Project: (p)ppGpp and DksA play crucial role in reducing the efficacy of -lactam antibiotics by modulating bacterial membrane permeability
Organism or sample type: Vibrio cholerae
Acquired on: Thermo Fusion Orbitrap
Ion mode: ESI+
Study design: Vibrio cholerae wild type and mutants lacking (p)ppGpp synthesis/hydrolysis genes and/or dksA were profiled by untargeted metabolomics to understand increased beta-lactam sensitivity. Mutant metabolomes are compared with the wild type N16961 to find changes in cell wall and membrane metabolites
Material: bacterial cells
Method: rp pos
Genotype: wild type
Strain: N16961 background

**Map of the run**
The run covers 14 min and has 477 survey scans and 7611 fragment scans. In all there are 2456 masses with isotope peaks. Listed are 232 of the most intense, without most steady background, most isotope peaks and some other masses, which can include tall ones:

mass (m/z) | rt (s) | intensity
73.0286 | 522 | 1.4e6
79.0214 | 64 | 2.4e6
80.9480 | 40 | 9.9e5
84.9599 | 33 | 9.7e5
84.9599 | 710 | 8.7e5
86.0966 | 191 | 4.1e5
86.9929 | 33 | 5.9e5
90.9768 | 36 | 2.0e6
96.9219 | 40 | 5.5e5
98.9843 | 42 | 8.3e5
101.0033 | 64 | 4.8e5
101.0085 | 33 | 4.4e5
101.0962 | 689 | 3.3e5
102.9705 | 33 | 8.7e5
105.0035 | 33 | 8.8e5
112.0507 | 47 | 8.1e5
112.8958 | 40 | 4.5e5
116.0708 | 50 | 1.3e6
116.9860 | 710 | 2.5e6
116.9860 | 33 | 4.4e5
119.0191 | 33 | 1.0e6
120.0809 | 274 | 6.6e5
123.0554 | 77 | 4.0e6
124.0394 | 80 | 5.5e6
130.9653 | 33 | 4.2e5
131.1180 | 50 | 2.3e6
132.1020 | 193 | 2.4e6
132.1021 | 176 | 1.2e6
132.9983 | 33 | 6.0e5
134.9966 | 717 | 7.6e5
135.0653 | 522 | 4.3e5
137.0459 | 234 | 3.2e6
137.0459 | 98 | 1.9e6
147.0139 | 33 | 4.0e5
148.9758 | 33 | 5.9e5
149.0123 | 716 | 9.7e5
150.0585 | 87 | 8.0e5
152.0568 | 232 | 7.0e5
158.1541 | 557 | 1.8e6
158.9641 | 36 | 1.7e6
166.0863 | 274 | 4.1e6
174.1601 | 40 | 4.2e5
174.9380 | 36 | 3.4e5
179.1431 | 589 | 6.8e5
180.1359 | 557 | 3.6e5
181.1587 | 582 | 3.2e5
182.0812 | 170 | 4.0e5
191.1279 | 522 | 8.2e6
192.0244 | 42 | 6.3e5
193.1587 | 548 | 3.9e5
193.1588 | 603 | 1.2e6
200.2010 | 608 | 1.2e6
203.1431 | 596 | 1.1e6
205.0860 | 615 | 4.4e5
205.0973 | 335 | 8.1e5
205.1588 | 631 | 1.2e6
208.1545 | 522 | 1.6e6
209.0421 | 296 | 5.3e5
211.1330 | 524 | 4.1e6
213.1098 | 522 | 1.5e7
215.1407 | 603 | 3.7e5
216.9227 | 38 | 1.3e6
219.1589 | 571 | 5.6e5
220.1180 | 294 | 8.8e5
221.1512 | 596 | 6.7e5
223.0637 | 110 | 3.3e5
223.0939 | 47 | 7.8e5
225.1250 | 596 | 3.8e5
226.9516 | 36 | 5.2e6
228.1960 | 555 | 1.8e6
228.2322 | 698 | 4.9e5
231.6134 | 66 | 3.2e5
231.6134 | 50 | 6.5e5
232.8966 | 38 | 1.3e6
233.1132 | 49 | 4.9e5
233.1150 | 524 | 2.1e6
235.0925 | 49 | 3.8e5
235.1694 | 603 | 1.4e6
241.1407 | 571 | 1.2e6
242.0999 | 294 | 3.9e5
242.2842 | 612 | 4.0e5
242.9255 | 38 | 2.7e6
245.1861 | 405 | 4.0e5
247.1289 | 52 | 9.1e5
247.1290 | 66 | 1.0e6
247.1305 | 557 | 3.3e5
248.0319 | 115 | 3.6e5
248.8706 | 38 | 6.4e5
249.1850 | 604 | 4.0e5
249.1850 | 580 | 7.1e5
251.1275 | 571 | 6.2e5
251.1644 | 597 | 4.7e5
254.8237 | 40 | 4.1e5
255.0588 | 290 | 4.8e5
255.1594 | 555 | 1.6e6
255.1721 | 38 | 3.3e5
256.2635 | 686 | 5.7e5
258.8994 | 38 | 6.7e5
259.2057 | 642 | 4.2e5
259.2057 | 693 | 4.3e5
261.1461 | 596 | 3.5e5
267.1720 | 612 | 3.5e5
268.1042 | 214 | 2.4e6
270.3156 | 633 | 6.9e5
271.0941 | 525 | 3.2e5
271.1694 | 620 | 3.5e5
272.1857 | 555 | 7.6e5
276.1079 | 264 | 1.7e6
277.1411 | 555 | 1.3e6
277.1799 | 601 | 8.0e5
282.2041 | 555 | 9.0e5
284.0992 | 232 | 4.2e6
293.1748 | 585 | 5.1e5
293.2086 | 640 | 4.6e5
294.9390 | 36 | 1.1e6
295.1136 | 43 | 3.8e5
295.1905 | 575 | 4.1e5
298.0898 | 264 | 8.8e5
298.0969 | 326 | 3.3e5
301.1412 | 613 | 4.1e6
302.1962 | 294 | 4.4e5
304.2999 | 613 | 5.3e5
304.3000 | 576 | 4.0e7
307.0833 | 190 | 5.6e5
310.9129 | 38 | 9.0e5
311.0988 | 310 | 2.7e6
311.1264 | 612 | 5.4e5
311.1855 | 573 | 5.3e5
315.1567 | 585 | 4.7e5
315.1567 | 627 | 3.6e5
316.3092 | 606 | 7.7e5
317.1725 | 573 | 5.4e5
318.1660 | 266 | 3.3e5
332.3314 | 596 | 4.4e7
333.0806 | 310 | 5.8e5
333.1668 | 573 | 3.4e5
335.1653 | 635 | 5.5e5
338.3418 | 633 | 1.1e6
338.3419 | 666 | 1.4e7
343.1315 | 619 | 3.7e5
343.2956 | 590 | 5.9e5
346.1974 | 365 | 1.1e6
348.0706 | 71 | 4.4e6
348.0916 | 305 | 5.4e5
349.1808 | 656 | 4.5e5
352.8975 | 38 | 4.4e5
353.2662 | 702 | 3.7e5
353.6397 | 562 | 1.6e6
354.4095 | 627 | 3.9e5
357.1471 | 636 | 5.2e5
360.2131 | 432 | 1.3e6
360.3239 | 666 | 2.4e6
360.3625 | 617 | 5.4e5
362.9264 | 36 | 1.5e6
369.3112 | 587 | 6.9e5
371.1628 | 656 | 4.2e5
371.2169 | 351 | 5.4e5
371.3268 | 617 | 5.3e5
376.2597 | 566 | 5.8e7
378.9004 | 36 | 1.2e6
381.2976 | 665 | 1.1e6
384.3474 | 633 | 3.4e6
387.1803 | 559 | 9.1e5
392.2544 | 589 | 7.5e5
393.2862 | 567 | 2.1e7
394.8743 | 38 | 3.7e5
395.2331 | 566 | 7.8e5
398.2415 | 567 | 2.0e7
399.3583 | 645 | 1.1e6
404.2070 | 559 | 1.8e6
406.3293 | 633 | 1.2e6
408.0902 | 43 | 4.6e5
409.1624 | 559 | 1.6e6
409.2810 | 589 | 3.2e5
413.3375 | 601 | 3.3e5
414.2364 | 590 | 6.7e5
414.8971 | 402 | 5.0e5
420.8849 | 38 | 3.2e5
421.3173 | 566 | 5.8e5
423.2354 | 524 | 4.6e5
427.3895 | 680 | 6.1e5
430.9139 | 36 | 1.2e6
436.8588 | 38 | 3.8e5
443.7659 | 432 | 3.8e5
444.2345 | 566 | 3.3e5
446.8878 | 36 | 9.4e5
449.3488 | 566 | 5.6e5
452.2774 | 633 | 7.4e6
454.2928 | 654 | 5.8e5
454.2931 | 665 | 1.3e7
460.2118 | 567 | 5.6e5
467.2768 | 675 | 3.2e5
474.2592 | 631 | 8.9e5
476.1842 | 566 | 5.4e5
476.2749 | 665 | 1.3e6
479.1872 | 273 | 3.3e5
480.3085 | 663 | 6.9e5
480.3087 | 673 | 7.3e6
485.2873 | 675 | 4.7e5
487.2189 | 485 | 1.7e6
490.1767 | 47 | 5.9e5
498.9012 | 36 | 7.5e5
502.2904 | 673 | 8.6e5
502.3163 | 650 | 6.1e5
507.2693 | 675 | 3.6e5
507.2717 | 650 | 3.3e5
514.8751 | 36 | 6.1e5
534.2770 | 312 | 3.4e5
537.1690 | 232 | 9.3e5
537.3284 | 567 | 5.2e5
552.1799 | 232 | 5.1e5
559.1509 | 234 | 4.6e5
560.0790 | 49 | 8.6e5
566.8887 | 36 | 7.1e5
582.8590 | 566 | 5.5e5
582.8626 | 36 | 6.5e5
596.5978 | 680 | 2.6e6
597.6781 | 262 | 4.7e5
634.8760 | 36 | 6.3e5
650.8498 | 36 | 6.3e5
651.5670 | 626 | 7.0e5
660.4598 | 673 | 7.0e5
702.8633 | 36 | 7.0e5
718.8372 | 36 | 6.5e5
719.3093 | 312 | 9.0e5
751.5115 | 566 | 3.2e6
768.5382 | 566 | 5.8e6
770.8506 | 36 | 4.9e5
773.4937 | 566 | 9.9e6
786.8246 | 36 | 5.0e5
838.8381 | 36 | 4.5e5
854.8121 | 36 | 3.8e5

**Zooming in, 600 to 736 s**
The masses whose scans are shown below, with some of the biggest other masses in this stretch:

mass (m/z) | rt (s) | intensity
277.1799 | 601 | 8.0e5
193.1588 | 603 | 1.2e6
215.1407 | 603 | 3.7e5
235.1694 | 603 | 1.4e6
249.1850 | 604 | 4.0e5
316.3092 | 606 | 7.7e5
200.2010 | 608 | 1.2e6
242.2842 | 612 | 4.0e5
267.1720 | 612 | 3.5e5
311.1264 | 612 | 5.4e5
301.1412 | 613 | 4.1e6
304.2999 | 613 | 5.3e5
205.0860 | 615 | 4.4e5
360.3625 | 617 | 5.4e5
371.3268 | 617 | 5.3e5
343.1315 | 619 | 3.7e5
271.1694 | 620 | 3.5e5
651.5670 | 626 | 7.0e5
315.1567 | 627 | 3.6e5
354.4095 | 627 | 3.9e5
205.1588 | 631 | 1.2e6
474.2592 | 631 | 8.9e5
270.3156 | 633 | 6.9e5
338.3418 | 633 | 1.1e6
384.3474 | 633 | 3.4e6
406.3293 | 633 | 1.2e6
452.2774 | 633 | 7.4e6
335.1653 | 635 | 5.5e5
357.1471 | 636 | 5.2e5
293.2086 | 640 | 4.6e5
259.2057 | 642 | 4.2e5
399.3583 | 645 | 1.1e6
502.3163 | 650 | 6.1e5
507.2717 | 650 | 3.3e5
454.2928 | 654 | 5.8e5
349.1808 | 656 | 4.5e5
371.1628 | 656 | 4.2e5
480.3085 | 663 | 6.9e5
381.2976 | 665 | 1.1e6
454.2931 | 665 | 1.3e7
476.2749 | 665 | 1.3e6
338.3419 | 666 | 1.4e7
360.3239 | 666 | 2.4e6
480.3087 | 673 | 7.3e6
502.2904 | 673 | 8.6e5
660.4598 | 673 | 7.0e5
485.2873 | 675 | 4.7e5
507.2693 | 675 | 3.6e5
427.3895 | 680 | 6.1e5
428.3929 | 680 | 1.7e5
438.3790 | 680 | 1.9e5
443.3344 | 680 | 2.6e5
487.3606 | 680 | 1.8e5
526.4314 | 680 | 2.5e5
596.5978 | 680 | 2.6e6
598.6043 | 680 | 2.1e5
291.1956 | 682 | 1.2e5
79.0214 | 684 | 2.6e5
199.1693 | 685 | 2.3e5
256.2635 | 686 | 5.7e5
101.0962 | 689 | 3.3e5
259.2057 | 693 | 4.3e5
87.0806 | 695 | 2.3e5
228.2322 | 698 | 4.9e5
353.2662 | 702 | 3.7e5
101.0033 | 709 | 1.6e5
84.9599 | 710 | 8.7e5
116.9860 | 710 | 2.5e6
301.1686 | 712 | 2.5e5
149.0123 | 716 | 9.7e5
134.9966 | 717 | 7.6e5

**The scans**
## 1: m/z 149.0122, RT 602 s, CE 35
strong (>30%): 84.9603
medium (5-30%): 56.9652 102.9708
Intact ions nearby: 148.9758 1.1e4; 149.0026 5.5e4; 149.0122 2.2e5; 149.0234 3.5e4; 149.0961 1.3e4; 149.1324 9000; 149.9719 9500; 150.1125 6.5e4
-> Reads as calcium adduct ion (CaC3H9O4+).

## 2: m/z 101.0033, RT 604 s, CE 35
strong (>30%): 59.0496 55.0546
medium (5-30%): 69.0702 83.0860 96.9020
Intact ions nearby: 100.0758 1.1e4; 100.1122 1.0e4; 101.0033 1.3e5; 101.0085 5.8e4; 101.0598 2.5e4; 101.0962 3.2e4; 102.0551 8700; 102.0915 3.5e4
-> Ion formula C2H6NaOS+; adduct and structure open. Another ion of the same compound would help confirm this. Much of the strong signal is not assigned to this ion.

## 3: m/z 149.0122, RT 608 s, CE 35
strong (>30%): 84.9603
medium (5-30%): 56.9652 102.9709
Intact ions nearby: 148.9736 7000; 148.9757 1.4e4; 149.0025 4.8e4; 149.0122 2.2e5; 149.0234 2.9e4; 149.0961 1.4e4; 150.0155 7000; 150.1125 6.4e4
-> Reads as calcium adduct ion (CaC3H9O4+).

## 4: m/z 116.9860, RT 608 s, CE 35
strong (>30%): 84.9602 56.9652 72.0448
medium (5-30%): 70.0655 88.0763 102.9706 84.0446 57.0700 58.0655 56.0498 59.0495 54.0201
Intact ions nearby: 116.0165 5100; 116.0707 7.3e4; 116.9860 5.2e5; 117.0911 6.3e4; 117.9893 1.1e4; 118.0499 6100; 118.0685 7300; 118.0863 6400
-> Reads as inorganic or metal-containing ion. A better scan would help confirm this.

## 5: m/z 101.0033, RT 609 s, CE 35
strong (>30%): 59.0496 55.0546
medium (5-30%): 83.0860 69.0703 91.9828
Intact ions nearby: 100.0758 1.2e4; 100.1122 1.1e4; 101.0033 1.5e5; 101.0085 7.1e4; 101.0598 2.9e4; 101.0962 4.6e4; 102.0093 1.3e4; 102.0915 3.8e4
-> Ion formula C2H6NaOS+; adduct and structure open. Another ion of the same compound would help confirm this. Much of the strong signal is not assigned to this ion.

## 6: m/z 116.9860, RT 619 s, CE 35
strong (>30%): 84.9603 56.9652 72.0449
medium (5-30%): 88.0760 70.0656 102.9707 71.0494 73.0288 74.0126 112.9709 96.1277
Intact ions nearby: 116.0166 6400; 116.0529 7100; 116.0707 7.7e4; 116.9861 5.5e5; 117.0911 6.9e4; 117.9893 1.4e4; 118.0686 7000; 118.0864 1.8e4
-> Reads as inorganic or metal-containing ion. A better scan would help confirm this.

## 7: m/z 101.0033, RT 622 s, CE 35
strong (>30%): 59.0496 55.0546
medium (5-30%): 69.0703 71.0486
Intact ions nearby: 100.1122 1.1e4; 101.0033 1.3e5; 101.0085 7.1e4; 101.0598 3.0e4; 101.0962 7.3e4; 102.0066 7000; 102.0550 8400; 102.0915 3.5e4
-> Ion formula C2H6NaOS+; adduct and structure open. Another ion of the same compound would help confirm this. Much of the strong signal is not assigned to this ion. The spectrum may be mixed.

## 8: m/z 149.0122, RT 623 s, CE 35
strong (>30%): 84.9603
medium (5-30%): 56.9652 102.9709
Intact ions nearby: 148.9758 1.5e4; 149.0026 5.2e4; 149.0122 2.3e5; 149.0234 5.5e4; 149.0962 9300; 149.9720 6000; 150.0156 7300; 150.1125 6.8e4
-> Reads as calcium adduct ion (CaC3H9O4+).

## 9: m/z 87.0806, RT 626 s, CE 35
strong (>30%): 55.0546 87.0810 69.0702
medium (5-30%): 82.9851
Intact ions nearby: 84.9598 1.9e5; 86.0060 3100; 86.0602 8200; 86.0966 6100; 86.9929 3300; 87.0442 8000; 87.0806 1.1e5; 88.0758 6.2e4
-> Ion C5H11O+, likely [M+H]+ of C5H10O; structure open.
Peaks:
  55.0546 C4H7+ (loss of CH4O)
  69.0702 C5H9+ (loss of H2O)
  87.0810 C5H11O+ (precursor)
Chance of each structure for C5H10O [M+H]+:
  3-Pentanone, CCC(=O)CC (0.32)
  Isovaleraldehyde, CC(C)CC=O (0.13)
  2-methylbutanal, CCC(C)C=O (0.10)
  other (0.45)

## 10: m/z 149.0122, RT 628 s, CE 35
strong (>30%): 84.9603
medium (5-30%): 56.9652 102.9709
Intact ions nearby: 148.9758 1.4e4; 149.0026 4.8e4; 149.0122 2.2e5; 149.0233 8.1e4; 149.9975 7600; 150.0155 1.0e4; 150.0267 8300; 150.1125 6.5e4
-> Reads as calcium adduct ion (CaC3H9O4+).

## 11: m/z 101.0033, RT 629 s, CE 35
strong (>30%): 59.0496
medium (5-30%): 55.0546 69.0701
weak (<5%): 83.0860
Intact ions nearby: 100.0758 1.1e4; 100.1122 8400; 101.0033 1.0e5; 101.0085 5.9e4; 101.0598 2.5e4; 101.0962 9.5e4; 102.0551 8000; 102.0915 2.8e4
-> Ion formula C2H6NaOS+; adduct and structure open. Another ion of the same compound would help confirm this. Much of the strong signal is not assigned to this ion. The spectrum may be mixed.

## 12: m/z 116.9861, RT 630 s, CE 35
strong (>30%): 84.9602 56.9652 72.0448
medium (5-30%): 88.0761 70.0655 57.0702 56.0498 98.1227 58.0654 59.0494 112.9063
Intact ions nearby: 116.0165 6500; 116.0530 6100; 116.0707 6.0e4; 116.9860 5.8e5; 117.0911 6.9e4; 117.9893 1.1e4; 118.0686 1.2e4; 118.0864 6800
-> Reads as inorganic or metal-containing ion. A better scan would help confirm this.

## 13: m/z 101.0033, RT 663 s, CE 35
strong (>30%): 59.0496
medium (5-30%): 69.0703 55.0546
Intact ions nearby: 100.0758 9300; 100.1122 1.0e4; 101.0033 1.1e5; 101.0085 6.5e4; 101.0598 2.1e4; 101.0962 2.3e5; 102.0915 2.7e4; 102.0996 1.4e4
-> Ion formula C2H6NaOS+; adduct and structure open. Another ion of the same compound would help confirm this. Much of the strong signal is not assigned to this ion. The spectrum may be mixed.

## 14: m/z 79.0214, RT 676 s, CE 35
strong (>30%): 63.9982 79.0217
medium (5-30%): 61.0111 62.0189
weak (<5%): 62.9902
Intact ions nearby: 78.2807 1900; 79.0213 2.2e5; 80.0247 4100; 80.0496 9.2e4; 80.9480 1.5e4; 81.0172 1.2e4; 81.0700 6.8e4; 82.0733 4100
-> C2H6OS, seen as [M+H]+; assigned to Dimethyl sulfoxide, C[S+](C)[O-].
Peaks:
  61.0111 C2H5S+ (loss of H2O)
  62.9902 CH3OS+ (loss of CH4)
  79.0217 C2H7OS+ (precursor)
Chance of each structure for C2H6OS [M+H]+:
  Dimethyl sulfoxide, C[S+](C)[O-] (0.90)
  other (0.10)

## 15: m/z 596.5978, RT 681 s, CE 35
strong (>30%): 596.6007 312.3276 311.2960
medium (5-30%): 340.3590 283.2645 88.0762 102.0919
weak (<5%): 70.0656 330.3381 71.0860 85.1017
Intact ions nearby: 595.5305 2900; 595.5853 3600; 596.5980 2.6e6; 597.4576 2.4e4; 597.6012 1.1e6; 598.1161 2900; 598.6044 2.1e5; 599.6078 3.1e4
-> Ion formula C38H78NO3+; adduct and structure open.
Peaks:
  71.0860 C5H11+
  85.1017 C6H13+
  283.2645 C18H35O2+
  311.2960 C20H39O2+
  312.3276 C20H42NO+
  330.3381 C20H44NO2+
  340.3590 C22H46NO+
  596.6007 C38H78NO3+ (precursor)

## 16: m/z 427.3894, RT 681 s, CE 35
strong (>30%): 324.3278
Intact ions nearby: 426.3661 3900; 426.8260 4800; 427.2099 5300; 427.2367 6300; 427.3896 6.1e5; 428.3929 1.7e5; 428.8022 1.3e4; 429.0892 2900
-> [M+H]+ of C25H50N2O3; a weak lead is carboxymethyl-dimethyl-[3-(octadecanoylamino)propyl]azanium, CCCCCCCCCCCCCCCCCC(=O)NCCC[N+](C)(C)CC(=O)[O-] or something close to it. Likely class: Carboxylic acids and derivatives.
Peaks:
  324.3278 C21H42NO+

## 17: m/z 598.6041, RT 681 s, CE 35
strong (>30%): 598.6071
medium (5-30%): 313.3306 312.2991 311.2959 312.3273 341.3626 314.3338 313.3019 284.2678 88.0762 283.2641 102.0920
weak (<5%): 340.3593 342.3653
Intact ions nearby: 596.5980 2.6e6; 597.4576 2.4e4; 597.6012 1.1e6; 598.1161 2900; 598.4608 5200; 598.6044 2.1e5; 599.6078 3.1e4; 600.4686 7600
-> Ion formula probably C38H78NO3+. What was isolated is the M+2 isotope of that ion.

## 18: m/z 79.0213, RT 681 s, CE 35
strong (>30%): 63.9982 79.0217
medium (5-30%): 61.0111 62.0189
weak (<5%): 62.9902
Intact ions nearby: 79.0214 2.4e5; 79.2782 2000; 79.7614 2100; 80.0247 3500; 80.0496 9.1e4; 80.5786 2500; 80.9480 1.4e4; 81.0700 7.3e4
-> C2H6OS, seen as [M+H]+; assigned to Dimethyl sulfoxide, C[S+](C)[O-].
Peaks:
  61.0111 C2H5S+ (loss of H2O)
  62.9902 CH3OS+ (loss of CH4)
  79.0217 C2H7OS+ (precursor)
Chance of each structure for C2H6OS [M+H]+:
  Dimethyl sulfoxide, C[S+](C)[O-] (0.90)
  other (0.10)

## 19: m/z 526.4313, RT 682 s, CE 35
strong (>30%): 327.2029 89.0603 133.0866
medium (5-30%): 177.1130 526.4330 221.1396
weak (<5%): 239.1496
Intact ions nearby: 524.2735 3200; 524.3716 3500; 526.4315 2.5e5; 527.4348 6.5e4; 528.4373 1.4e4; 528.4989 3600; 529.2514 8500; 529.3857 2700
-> Ion C27H60NO8+, likely [M+NH4]+ of C27H56O8; structure open.
Peaks:
  239.1496 C10H23O6+
  327.2029 C14H31O8+
  526.4330 C27H60NO8+ (precursor)

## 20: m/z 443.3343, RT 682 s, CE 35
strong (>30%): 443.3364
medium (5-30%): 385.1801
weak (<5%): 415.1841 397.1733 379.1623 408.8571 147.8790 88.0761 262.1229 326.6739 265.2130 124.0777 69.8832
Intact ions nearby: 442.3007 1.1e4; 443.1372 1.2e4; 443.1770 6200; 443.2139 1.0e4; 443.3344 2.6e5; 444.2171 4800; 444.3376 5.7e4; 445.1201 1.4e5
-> Ion formula C23H48NaO6+; adduct and structure open. Another ion of the same compound would help confirm this.

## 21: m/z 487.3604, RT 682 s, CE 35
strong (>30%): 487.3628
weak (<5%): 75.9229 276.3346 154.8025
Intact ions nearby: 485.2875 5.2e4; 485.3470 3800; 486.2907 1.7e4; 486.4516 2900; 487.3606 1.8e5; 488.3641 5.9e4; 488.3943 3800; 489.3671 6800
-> Ion formula C25H52NaO7+; adduct and structure open. Another ion of the same compound would help confirm this.

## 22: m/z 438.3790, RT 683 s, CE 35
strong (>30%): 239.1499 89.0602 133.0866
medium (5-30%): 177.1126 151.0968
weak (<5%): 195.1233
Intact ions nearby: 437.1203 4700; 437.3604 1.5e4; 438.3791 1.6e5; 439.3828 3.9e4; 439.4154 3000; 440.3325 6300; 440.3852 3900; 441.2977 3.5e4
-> Ion C23H52NO6+, likely [M+NH4]+ of C23H48O6; structure open. Likely class: Organooxygen compounds.
Peaks:
  151.0968 C6H15O4+
  195.1233 C8H19O5+
  239.1499 C10H23O6+
Chance of each structure for C23H48O6 [M+NH4]+:
  2-[2-[2-[2-(2-tridecoxyethoxy)ethoxy]ethoxy]ethoxy]ethanol, CCCCCCCCCCCCCOCCOCCOCCOCCOCCO (0.20)
  CCCCCCCCCCCC(C)OCCOCCOCCOCCOCCO (in silico) (0.11)
  other (0.69)

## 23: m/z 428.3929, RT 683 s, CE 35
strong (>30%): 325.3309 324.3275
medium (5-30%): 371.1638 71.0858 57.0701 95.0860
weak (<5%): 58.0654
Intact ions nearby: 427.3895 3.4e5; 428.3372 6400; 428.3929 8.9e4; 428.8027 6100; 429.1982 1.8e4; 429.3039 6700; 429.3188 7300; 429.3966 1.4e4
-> Ion formula C25H51N2O3+; adduct and structure open. What was isolated is the M+1 isotope of that ion.

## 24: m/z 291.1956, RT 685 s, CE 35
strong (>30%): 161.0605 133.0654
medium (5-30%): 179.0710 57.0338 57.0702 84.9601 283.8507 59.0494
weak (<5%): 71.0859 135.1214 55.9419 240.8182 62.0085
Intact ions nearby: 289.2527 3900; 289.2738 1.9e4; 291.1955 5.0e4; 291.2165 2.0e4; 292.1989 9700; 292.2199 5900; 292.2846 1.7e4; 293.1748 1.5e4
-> Tentative: Octinoxate (C18H26O3, [M+H]+), CCCCC(CC)COC(=O)C=Cc1ccc(OC)cc1, or a close isomer.
Peaks:
  57.0702 C4H9+
  71.0859 C5H11+
  133.0654 C9H9O+
  161.0605 C10H9O2+
  179.0710 C10H11O3+

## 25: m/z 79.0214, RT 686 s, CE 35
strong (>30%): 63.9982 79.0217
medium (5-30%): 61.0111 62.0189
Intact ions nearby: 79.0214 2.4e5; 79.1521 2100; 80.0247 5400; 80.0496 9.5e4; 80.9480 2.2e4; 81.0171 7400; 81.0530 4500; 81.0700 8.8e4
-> C2H6OS, seen as [M+H]+; assigned to Dimethyl sulfoxide, C[S+](C)[O-].
Peaks:
  61.0111 C2H5S+ (loss of H2O)
  79.0217 C2H7OS+ (precursor)
Chance of each structure for C2H6OS [M+H]+:
  Dimethyl sulfoxide, C[S+](C)[O-] (0.90)
  other (0.10)

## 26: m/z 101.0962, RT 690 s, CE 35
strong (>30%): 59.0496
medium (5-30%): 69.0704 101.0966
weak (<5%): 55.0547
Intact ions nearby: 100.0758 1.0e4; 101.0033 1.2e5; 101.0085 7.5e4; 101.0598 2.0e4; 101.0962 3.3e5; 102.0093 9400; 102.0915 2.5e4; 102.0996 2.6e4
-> Ion C6H13O+, likely [M+H]+ of C6H12O; structure open. Likely class: Organooxygen compounds.
Peaks:
  55.0547 C4H7+ (loss of C2H6O)
  59.0496 C3H7O+ (loss of C3H6)
  69.0704 C5H9+ (loss of CH4O)
  101.0966 C6H13O+ (precursor)

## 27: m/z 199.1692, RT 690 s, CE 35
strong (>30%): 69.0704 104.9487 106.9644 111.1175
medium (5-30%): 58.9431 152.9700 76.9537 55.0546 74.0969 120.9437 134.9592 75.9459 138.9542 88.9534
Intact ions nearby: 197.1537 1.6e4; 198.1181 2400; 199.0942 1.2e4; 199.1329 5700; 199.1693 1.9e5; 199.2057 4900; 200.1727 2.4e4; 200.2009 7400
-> Ion formula C12H23O2+; adduct and structure open. Much of the strong signal is not assigned to this ion.

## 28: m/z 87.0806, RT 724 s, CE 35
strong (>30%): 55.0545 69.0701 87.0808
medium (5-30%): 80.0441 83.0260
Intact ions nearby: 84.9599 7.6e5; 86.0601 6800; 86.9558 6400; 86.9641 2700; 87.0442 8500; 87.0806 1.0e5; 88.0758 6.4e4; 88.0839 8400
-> Ion C5H11O+, likely [M+H]+ of C5H10O; structure open.
Peaks:
  55.0545 C4H7+ (loss of CH4O)
  69.0701 C5H9+ (loss of H2O)
  87.0808 C5H11O+ (precursor)
Chance of each structure for C5H10O [M+H]+:
  2-Pentanone, CCCC(C)=O (0.16)
  Pentanal, CCCCC=O (0.16)
  2-methylbutanal, CCC(C)C=O (0.11)
  Isovaleraldehyde, CC(C)CC=O (0.06)
  Methyl isopropyl ketone, CC(=O)C(C)C (0.03)
  other (0.48)

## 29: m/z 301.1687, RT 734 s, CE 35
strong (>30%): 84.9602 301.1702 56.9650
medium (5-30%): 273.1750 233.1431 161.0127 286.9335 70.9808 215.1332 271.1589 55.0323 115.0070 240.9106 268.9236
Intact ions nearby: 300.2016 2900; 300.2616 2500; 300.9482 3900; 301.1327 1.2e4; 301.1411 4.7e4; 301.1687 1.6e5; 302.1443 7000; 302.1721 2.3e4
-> Mass differences fit CO to 273.1750, CH2O to 271.1589.

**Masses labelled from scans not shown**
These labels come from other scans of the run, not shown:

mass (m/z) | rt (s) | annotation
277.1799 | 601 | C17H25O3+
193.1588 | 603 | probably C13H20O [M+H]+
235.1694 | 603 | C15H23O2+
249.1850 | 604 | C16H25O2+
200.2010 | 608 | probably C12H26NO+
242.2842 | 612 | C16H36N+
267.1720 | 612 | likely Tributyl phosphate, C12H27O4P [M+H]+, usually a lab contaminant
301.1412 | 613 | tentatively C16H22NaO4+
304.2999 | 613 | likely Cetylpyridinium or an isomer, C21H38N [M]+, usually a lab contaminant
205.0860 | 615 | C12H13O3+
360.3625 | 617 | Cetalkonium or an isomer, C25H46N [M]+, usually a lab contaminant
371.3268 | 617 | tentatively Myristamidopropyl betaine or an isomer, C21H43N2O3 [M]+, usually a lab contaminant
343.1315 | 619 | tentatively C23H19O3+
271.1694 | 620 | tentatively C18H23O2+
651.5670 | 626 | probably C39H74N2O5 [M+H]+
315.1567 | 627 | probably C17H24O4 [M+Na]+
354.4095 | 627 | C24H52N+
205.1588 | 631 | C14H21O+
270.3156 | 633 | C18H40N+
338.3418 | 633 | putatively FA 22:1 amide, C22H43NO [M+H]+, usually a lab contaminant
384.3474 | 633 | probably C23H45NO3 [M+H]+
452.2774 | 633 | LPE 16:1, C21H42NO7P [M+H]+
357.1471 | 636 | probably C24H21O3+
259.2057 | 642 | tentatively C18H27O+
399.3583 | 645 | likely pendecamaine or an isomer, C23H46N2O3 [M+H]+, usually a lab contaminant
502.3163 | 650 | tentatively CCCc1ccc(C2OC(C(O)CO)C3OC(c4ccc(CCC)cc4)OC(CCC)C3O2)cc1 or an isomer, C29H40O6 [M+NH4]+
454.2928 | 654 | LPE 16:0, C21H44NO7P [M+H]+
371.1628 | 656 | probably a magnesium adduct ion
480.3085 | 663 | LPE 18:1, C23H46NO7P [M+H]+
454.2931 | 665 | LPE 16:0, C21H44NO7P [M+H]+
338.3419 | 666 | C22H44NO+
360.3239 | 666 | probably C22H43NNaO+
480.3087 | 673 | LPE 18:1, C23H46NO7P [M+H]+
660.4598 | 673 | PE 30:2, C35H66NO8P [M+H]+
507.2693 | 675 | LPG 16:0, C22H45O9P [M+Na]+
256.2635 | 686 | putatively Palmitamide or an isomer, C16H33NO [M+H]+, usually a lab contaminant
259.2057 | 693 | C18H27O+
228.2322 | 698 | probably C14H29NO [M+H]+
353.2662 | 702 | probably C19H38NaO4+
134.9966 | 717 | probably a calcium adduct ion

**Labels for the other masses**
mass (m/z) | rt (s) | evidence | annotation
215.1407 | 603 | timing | probably [M+Na]+ of the molecule that gives 193.1588 (C13H20O)
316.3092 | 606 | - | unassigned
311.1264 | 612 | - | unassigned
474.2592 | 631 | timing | probably [M+Na]+ of the molecule that gives 452.2774 (LPE 16:1)
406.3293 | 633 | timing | probably [M+Na]+ of the molecule that gives 384.3474 (C23H45NO3)
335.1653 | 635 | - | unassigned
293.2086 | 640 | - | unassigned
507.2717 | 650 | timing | probably [M+Na]+ of the molecule that gives 502.3163 (C29H40O6)
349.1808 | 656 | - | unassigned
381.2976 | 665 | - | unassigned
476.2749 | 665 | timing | probably [M+Na]+ of the molecule that gives 454.2931 (LPE 16:0)
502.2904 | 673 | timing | probably [M+Na]+ of the molecule that gives 480.3087 (LPE 18:1)
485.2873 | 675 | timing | probably [M+H]+ of the molecule that gives 507.2693 (LPG 16:0)
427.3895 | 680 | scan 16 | tentatively carboxymethyl-dimethyl-[3-(octadecanoylamino)propyl]azanium or an isomer, C25H50N2O3 [M+H]+, usually a lab contaminant
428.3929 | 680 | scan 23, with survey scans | probably an isotope peak of 427.3895
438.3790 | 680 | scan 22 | probably C23H48O6 [M+NH4]+, in a PEG-type series, so probably a contaminant
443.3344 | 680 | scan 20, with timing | probably [M+Na]+ of the molecule that gives 438.3790 (C23H48O6), in a PEG-type series, so probably a contaminant
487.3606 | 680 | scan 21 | probably C25H52NaO7+, in a PEG-type series, so probably a contaminant
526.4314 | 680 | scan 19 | probably C27H56O8 [M+NH4]+, in a PEG-type series, so probably a contaminant
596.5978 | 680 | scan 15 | C38H78NO3+
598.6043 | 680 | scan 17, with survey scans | probably an isotope peak of 596.5978
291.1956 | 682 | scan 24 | tentatively Octinoxate or an isomer, C18H26O3 [M+H]+, usually a lab contaminant
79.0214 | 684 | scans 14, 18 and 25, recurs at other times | Dimethyl sulfoxide, C2H6OS [M+H]+, usually a lab contaminant (perhaps background, or a peak's tail)
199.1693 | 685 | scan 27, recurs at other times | probably C12H23O2+ (the spectrum may be mixed) (perhaps background, or a peak's tail)
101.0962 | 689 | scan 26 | probably C6H12O [M+H]+
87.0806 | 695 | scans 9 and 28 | probably C5H10O [M+H]+
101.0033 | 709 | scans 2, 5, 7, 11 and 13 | probably C2H6NaOS+ (the spectrum may be mixed)
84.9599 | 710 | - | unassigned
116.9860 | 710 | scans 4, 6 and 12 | probably an inorganic or metal-containing ion
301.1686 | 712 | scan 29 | unassigned
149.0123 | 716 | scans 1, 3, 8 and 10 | probably a calcium adduct ion

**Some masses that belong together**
- At 603 s, 2 masses probably come from one molecule, C13H20O: 193.1588 [M+H]+ and 215.1407 [M+Na]+.
- At 633 s, 2 masses probably come from one molecule, LPE 16:1 (C21H42NO7P): 452.2774 [M+H]+ and 474.2592 [M+Na]+.
- At 633 s, 2 masses probably come from one molecule, C23H45NO3: 384.3474 [M+H]+ and 406.3293 [M+Na]+.
- At 650 s, 2 masses probably come from one molecule, tentatively CCCc1ccc(C2OC(C(O)CO)C3OC(c4ccc(CCC)cc4)OC(CCC)C3O2)cc1 or an isomer (C29H40O6): 502.3163 [M+NH4]+ and 507.2717 [M+Na]+.
- At 665 s, 2 masses probably come from one molecule, LPE 16:0 (C21H44NO7P): 454.2931 [M+H]+ and 476.2749 [M+Na]+.
- At 673 s, 2 masses probably come from one molecule, LPE 18:1 (C23H46NO7P): 480.3087 [M+H]+ and 502.2904 [M+Na]+.
- At 675 s, 2 masses probably come from one molecule, LPG 16:0 (C22H45O9P): 507.2693 [M+Na]+ and 485.2873 [M+H]+.
- At 680 s, 2 masses probably come from one molecule, C23H48O6, in a PEG-type series, so probably a contaminant: 438.3790 [M+NH4]+ and 443.3344 [M+Na]+.